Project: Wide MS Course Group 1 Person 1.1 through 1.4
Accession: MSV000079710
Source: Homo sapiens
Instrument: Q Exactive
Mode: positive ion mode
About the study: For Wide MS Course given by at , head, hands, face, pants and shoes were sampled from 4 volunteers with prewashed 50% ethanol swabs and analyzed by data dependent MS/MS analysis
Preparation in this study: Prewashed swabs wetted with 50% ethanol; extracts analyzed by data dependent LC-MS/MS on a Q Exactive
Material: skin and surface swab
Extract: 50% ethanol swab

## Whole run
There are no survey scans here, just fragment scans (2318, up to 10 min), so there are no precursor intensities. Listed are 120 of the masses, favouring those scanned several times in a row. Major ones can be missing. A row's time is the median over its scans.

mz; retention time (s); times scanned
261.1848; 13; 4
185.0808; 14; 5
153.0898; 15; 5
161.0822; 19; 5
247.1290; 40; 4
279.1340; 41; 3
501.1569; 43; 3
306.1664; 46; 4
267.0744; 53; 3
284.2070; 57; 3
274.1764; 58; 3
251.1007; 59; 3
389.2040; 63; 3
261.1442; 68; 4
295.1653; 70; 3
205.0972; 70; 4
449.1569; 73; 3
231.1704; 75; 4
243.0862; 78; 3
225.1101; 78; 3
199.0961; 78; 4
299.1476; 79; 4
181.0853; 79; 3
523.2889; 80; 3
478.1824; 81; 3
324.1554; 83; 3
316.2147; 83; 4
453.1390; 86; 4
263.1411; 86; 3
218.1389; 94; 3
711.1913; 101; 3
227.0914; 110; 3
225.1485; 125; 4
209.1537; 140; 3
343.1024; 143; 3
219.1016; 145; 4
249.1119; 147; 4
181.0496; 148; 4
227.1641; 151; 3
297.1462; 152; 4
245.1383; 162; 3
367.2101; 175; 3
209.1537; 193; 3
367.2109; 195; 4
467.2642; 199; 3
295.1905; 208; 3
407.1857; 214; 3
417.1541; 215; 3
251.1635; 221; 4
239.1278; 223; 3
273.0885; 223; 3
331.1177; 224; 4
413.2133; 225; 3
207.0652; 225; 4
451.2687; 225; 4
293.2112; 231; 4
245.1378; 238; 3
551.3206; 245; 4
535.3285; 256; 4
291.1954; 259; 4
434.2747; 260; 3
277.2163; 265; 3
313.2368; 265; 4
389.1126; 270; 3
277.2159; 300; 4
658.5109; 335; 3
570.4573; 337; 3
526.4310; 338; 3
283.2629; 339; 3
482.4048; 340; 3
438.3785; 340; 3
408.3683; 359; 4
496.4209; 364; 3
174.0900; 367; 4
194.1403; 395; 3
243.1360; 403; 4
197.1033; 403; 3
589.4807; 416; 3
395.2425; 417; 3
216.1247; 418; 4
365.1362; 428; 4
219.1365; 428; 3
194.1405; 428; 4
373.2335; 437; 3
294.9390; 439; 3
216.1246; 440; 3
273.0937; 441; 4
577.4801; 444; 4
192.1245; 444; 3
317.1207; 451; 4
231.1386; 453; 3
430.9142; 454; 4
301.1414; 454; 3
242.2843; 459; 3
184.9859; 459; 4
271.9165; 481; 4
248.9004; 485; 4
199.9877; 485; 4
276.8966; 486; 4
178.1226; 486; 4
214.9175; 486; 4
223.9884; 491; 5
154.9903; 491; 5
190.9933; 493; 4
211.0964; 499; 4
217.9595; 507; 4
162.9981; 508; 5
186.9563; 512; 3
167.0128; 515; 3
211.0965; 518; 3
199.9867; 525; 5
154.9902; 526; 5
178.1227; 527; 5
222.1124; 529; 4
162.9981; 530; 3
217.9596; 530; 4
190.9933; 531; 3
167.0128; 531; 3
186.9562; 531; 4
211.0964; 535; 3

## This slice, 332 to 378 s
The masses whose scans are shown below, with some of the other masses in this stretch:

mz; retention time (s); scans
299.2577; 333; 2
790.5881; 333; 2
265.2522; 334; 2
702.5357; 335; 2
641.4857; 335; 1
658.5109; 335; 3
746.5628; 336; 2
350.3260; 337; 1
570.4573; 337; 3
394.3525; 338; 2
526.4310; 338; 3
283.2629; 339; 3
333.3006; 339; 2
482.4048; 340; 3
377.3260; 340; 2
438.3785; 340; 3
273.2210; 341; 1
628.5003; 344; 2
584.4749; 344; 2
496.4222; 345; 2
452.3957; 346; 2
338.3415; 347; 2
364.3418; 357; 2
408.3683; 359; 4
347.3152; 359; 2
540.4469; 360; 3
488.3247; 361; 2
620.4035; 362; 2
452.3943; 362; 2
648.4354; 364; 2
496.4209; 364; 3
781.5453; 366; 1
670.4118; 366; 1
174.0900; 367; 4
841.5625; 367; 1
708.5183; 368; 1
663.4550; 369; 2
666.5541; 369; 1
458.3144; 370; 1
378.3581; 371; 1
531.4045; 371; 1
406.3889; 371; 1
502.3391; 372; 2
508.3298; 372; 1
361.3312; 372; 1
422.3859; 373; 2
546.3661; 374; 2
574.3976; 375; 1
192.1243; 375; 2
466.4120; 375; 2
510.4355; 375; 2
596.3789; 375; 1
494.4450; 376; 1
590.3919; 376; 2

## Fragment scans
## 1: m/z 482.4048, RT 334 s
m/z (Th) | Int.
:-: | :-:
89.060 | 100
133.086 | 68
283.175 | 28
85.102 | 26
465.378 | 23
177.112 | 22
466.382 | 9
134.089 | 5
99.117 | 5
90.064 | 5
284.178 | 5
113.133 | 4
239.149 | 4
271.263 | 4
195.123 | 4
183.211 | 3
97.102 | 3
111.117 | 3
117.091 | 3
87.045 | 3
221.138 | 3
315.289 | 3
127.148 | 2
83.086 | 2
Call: Ion C25H56NO7+, likely [M+NH4]+ of C25H52O7; structure open.
Peak formulas, by exact mass:
  85.102 C6H13+
  99.117 C7H15+
  283.175 C12H27O7+
  465.378 C25H53O7+ loss of NH3

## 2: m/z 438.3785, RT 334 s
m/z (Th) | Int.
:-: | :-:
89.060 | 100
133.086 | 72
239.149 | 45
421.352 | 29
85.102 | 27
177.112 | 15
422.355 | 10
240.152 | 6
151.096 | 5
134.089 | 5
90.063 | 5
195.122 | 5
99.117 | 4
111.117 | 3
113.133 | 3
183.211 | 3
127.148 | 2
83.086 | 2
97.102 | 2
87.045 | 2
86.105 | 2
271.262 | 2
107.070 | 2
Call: Ion C23H52NO6+, likely [M+NH4]+ of C23H48O6; structure open.
Peak formulas, by exact mass:
  85.102 C6H13+
  99.117 C7H15+
  151.096 C6H15O4+
  195.122 C8H19O5+
  239.149 C10H23O6+
  421.352 C23H49O6+ loss of NH3

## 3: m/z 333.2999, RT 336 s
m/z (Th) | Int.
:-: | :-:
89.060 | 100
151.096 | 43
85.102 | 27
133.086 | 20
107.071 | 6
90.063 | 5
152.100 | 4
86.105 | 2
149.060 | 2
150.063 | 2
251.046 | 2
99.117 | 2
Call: Composition C19H41O4+; not identified further. Likely class: Organooxygen compounds.
Peak formulas, by exact mass:
  85.102 C6H13+
  107.071 C4H11O3+
  151.096 C6H15O4+

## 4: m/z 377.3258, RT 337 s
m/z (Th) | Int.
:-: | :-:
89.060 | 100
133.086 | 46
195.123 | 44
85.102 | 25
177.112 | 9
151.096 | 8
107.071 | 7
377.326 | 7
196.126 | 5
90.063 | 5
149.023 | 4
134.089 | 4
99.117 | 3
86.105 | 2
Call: Composition C21H45O5+; not identified further.
Peak formulas, by exact mass:
  85.102 C6H13+
  107.071 C4H11O3+
  151.096 C6H15O4+
  195.123 C8H19O5+
  377.326 C21H45O5+ precursor

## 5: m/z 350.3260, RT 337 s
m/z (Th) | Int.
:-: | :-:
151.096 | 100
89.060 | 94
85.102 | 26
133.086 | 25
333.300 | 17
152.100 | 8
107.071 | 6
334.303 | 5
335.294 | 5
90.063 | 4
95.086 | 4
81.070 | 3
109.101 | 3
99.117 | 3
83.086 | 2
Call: Tentatively 2-[2-(2-tridecoxyethoxy)ethoxy]ethanol, CCCCCCCCCCCCCOCCOCCOCCO or a related isomer (C19H40O4, [M+NH4]+).
Peak formulas, by exact mass:
  85.102 C6H13+
  107.071 C4H11O3+
  151.096 C6H15O4+
  333.300 C19H41O4+ loss of NH3

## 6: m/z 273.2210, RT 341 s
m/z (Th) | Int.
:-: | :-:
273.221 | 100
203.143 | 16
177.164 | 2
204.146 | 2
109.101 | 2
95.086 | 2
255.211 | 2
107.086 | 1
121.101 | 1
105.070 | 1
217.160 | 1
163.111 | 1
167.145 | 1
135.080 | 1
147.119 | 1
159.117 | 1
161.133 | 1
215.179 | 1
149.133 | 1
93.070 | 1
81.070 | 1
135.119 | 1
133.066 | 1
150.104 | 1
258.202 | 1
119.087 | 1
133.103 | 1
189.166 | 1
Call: Ion C19H29O+, likely [M+H]+ of C19H28O; structure open.
Peak formulas, by exact mass:
  81.070 C6H9+
  93.070 C7H9+
  95.086 C7H11+
  105.070 C8H9+
  107.086 C8H11+
  109.101 C8H13+
  121.101 C9H13+
  135.080 C9H11O+
  149.133 C11H17+
  159.117 C12H15+
  161.133 C12H17+
  163.111 C11H15O+
  177.164 C13H21+ loss of C6H8O
  203.143 C14H19O+ loss of C5H10
  215.179 C16H23+ loss of C3H6O
  217.160 C15H21O+ loss of C4H8
  255.211 C19H27+ loss of H2O
  273.221 C19H29O+ precursor

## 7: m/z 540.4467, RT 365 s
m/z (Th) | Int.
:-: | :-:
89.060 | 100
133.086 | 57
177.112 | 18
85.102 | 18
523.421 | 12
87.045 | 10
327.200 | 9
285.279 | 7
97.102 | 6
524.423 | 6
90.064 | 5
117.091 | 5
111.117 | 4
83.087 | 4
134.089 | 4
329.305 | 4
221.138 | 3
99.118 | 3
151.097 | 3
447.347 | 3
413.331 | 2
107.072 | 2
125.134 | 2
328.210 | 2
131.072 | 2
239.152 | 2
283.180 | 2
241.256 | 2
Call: Tentatively CCCCCCCCCCCCCCOCCOCCOCCOCCOCCOCCOCCO or a related isomer (C28H58O8, [M+NH4]+).
Peak formulas, by exact mass:
  85.102 C6H13+
  87.045 C4H7O2+
  97.102 C7H13+
  111.117 C8H15+
  117.091 C6H13O2+
  285.279 C18H37O2+
  327.200 C14H31O8+
  523.421 C28H59O8+ loss of NH3

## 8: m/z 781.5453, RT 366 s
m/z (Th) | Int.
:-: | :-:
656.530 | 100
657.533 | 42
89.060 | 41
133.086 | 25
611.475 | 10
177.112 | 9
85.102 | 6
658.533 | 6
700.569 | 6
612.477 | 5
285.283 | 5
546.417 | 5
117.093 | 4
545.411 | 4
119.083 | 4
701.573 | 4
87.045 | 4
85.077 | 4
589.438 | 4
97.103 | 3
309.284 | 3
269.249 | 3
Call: Small ions: 133.086 C6H13O3+, 89.060 C4H9O2+, 85.102 C6H13+. Often a marker: 133.086 (polyethylene glycol unit), 89.060 (polyethylene glycol unit); isomers are possible.

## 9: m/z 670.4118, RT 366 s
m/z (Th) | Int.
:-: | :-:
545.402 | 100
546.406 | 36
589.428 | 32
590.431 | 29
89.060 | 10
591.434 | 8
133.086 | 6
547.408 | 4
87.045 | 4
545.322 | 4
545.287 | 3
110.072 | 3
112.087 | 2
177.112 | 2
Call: Small ions: 133.086 C6H13O3+, 89.060 C4H9O2+.

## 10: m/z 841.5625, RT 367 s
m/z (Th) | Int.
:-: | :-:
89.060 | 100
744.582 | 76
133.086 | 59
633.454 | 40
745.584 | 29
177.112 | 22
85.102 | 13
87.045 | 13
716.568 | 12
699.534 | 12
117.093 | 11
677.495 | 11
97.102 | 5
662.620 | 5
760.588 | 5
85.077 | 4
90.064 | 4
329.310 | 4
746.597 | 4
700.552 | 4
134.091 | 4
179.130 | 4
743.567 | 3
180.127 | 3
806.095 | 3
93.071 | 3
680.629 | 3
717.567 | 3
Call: Small ions: 133.086 C6H13O3+, 97.102 C7H13+, 89.060 C4H9O2+. Often a marker: 133.086 (polyethylene glycol unit), 89.060 (polyethylene glycol unit); isomers are possible.

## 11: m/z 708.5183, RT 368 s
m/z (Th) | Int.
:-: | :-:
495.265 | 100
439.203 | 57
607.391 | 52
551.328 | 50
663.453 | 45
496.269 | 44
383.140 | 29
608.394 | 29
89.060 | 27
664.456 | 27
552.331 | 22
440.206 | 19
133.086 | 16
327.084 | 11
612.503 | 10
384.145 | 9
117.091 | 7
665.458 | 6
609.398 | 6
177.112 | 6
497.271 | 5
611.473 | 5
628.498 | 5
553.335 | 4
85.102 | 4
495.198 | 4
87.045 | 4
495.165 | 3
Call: Small ions: 133.086 C6H13O3+, 117.091 C6H13O2+, 89.060 C4H9O2+. Often a marker: 133.086 (polyethylene glycol unit), 89.060 (polyethylene glycol unit); isomers are possible.

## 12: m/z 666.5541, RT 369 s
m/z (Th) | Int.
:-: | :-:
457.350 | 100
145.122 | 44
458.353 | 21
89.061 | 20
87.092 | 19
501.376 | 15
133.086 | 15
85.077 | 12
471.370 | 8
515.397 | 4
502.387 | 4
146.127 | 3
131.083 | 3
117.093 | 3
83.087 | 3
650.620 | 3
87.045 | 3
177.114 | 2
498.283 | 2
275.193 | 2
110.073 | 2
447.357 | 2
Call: Small ions: 145.122 C8H17O2+, 133.086 C6H13O3+, 87.092 C4H11N2+. Often a marker: 133.086 (polyethylene glycol unit); isomers are possible.

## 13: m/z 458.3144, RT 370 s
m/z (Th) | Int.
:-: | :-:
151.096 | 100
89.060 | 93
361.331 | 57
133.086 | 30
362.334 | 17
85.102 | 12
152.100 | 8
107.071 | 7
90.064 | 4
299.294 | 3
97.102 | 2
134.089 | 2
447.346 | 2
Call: Likely 2-[2-(2-pentadecoxyethoxy)ethoxy]ethyl hydrogen sulfate, CCCCCCCCCCCCCCCOCCOCCOCCOS(=O)(=O)O or a close isomer (C21H44O7S, [M+NH4]+).
Peak formulas, by exact mass:
  85.102 C6H13+
  89.060 C4H9O2+
  107.071 C4H11O3+
  133.086 C6H13O3+
  151.096 C6H15O4+
  361.331 C21H45O4+ loss of H3NO3S

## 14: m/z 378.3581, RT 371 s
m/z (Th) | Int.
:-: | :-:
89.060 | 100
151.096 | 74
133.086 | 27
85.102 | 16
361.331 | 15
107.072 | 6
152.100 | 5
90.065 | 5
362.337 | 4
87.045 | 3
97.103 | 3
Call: Tentatively 2-[2-(2-pentadecoxyethoxy)ethoxy]ethanol, CCCCCCCCCCCCCCCOCCOCCOCCO or a related isomer (C21H44O4, [M+NH4]+).
Peak formulas, by exact mass:
  85.102 C6H13+
  151.096 C6H15O4+
  361.331 C21H45O4+ loss of NH3

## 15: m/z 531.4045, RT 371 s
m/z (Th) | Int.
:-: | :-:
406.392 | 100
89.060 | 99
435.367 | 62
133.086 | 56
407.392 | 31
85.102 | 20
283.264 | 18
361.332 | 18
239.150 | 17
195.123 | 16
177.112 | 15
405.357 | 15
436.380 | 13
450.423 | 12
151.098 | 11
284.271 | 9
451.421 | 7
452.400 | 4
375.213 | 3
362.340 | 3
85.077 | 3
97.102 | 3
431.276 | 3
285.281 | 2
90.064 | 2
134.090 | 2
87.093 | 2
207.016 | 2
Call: Small ions: 133.086 C6H13O3+, 89.060 C4H9O2+, 85.102 C6H13+. Often a marker: 133.086 (polyethylene glycol unit), 89.060 (polyethylene glycol unit); isomers are possible.

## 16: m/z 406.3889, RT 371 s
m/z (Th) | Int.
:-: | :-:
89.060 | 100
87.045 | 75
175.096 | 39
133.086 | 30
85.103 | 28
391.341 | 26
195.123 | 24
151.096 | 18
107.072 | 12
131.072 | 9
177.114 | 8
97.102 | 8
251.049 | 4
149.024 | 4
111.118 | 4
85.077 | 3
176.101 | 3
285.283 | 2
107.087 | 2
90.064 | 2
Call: Ion C23H52NO4+, likely [M+NH4]+ of C23H48O4; structure open. This scan alone may not settle the call.
Possible structures for C23H48O4 [M+NH4]+ (probability):
  CCCCCCCCCCCCCCOCC(C)OCC(C)OCC(C)O (0.21)
  2-[2-(2-tetradecoxypropoxy)propoxy]propan-1-ol, CCCCCCCCCCCCCCOC(C)COC(C)COC(C)CO (0.03)
  other (0.76)
Peak formulas, by exact mass:
  87.045 C4H7O2+
  151.096 C6H15O4+

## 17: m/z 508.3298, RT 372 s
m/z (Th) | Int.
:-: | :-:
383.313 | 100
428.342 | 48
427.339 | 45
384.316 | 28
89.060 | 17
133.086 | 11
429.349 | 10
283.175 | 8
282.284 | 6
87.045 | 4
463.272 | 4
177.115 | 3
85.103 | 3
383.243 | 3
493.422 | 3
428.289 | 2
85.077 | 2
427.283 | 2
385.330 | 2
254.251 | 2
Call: Small ions: 133.086 C6H13O3+, 89.060 C4H9O2+. Often a marker: 89.060 (polyethylene glycol unit); isomers are possible.

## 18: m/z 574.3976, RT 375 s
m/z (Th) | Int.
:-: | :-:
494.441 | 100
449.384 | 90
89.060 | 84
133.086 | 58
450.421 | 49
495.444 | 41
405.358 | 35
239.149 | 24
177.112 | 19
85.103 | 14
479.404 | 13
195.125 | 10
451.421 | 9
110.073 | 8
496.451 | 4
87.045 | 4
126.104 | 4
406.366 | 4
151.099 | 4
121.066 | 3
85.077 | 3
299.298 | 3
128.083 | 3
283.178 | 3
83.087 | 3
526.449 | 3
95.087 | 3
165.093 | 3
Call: Mass differences fit SO3 to 494.441. Small ions: 133.086 C6H13O3+, 89.060 C4H9O2+. Often a marker: 133.086 (polyethylene glycol unit), 89.060 (polyethylene glycol unit); isomers are possible.

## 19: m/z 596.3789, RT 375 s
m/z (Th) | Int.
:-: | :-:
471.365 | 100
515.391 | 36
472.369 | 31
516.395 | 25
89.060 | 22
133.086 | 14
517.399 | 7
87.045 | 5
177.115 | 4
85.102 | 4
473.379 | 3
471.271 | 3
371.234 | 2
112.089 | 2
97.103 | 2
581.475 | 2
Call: Small ions: 133.086 C6H13O3+, 89.060 C4H9O2+, 87.045 C4H7O2+. Often a marker: 89.060 (polyethylene glycol unit); isomers are possible.

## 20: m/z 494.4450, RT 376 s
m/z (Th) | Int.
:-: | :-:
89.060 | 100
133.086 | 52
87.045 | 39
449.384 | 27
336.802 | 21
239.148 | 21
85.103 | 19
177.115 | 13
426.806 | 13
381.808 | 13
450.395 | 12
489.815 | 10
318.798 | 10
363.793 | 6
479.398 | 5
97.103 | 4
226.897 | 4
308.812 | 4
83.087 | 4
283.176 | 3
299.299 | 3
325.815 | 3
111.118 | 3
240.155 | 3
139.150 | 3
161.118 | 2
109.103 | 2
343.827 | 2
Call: Small ions: 133.086 C6H13O3+, 89.060 C4H9O2+, 87.045 C4H7O2+. Often a marker: 133.086 (polyethylene glycol unit), 89.060 (polyethylene glycol unit); isomers are possible.

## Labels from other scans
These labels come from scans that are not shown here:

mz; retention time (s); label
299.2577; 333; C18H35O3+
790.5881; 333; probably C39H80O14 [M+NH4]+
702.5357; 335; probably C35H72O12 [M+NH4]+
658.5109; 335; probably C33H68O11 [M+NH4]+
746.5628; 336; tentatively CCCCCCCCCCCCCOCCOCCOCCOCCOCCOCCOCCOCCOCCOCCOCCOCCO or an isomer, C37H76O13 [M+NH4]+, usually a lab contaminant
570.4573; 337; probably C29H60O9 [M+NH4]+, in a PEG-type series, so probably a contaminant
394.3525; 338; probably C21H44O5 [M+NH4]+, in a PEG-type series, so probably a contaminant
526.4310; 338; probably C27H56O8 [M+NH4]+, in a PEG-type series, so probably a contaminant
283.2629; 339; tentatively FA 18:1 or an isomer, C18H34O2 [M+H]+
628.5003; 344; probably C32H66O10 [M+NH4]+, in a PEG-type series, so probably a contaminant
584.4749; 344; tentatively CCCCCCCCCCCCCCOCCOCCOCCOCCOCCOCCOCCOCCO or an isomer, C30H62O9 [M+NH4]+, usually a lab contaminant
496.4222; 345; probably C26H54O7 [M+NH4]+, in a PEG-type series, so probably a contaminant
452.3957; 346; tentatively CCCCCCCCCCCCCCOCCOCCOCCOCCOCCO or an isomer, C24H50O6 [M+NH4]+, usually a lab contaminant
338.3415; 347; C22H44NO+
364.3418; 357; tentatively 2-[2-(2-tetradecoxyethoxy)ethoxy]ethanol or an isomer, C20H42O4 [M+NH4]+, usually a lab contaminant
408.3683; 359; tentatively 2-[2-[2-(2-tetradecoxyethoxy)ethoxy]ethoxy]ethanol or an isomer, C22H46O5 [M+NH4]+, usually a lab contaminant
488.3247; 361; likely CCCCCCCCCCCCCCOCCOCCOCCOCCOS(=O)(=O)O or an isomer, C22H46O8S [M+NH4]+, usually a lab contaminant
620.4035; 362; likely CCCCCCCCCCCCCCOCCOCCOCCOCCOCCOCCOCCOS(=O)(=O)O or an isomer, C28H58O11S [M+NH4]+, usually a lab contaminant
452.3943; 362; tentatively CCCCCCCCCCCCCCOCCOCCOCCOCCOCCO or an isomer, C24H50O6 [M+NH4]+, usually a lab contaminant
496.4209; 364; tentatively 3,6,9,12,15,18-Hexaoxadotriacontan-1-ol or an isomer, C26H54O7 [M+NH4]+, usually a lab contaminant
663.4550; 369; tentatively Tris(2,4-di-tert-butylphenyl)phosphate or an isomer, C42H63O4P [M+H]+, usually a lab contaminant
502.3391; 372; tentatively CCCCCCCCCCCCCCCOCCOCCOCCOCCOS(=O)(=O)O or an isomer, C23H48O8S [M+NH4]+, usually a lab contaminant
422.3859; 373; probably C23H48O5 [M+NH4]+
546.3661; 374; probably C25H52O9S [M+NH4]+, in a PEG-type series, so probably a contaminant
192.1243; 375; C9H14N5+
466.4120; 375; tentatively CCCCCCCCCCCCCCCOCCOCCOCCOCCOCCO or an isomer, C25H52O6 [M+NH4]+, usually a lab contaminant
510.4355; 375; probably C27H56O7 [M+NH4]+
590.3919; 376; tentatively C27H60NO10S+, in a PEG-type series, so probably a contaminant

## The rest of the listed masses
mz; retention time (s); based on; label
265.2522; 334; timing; probably [M+H-H2O]+ of the molecule that gives 283.2629 (tentatively FA 18:1 or an isomer)
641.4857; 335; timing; probably [M+H]+ of the molecule that gives 658.5109 (C33H68O11)
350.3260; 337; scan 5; tentatively 2-[2-(2-tridecoxyethoxy)ethoxy]ethanol or an isomer, C19H40O4 [M+NH4]+, usually a lab contaminant
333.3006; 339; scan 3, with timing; probably [M+H]+ of the molecule that gives 350.3260 (tentatively 2-[2-(2-tridecoxyethoxy)ethoxy]ethanol or an isomer), usually a lab contaminant
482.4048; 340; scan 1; probably C25H52O7 [M+NH4]+, in a PEG-type series, so probably a contaminant
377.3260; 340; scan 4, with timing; probably [M+H]+ of the molecule that gives 394.3525 (C21H44O5), in a PEG-type series, so probably a contaminant
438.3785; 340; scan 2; probably C23H48O6 [M+NH4]+, in a PEG-type series, so probably a contaminant
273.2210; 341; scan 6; probably C19H28O [M+H]+
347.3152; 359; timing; probably [M+H]+ of the molecule that gives 364.3418 (tentatively 2-[2-(2-tetradecoxyethoxy)ethoxy]ethanol or an isomer), usually a lab contaminant
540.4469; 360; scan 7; tentatively CCCCCCCCCCCCCCOCCOCCOCCOCCOCCOCCOCCO or an isomer, C28H58O8 [M+NH4]+, usually a lab contaminant
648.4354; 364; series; probably a PEG-type polymer or detergent, one of a series 44.026 Da apart in neutral mass
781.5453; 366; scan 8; no label
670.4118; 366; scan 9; no label
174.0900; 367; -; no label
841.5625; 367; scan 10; no label
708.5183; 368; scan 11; no label
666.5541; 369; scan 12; no label
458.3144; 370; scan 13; likely 2-[2-(2-pentadecoxyethoxy)ethoxy]ethyl hydrogen sulfate or an isomer, C21H44O7S [M+NH4]+, usually a lab contaminant
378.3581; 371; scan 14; tentatively 2-[2-(2-pentadecoxyethoxy)ethoxy]ethanol or an isomer, C21H44O4 [M+NH4]+, usually a lab contaminant
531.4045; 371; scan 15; no label
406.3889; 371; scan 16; probably C23H48O4 [M+NH4]+
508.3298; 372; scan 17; no label
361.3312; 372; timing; probably [M+H]+ of the molecule that gives 378.3581 (tentatively 2-[2-(2-pentadecoxyethoxy)ethoxy]ethanol or an isomer), usually a lab contaminant
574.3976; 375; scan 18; no label
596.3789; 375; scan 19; no label
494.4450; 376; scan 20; no label

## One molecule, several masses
- At 335 s, 2 masses probably come from one molecule, C33H68O11: 658.5109 [M+NH4]+ and 641.4857 [M+H]+.
- At 337 s, 2 masses probably come from one molecule, tentatively 2-[2-(2-tridecoxyethoxy)ethoxy]ethanol or an isomer (C19H40O4), usually a lab contaminant: 350.3260 [M+NH4]+ and 333.3006 [M+H]+.
- At 338 s, 2 masses probably come from one molecule, C21H44O5, in a PEG-type series, so probably a contaminant: 394.3525 [M+NH4]+ and 377.3260 [M+H]+.
- At 339 s, 2 masses probably come from one molecule, tentatively FA 18:1 or an isomer (C18H34O2): 283.2629 [M+H]+ and 265.2522 [M+H-H2O]+.
- At 357 s, 2 masses probably come from one molecule, tentatively 2-[2-(2-tetradecoxyethoxy)ethoxy]ethanol or an isomer (C20H42O4), usually a lab contaminant: 364.3418 [M+NH4]+ and 347.3152 [M+H]+.
- At 371 s, 2 masses probably come from one molecule, tentatively 2-[2-(2-pentadecoxyethoxy)ethoxy]ethanol or an isomer (C21H44O4), usually a lab contaminant: 378.3581 [M+NH4]+ and 361.3312 [M+H]+.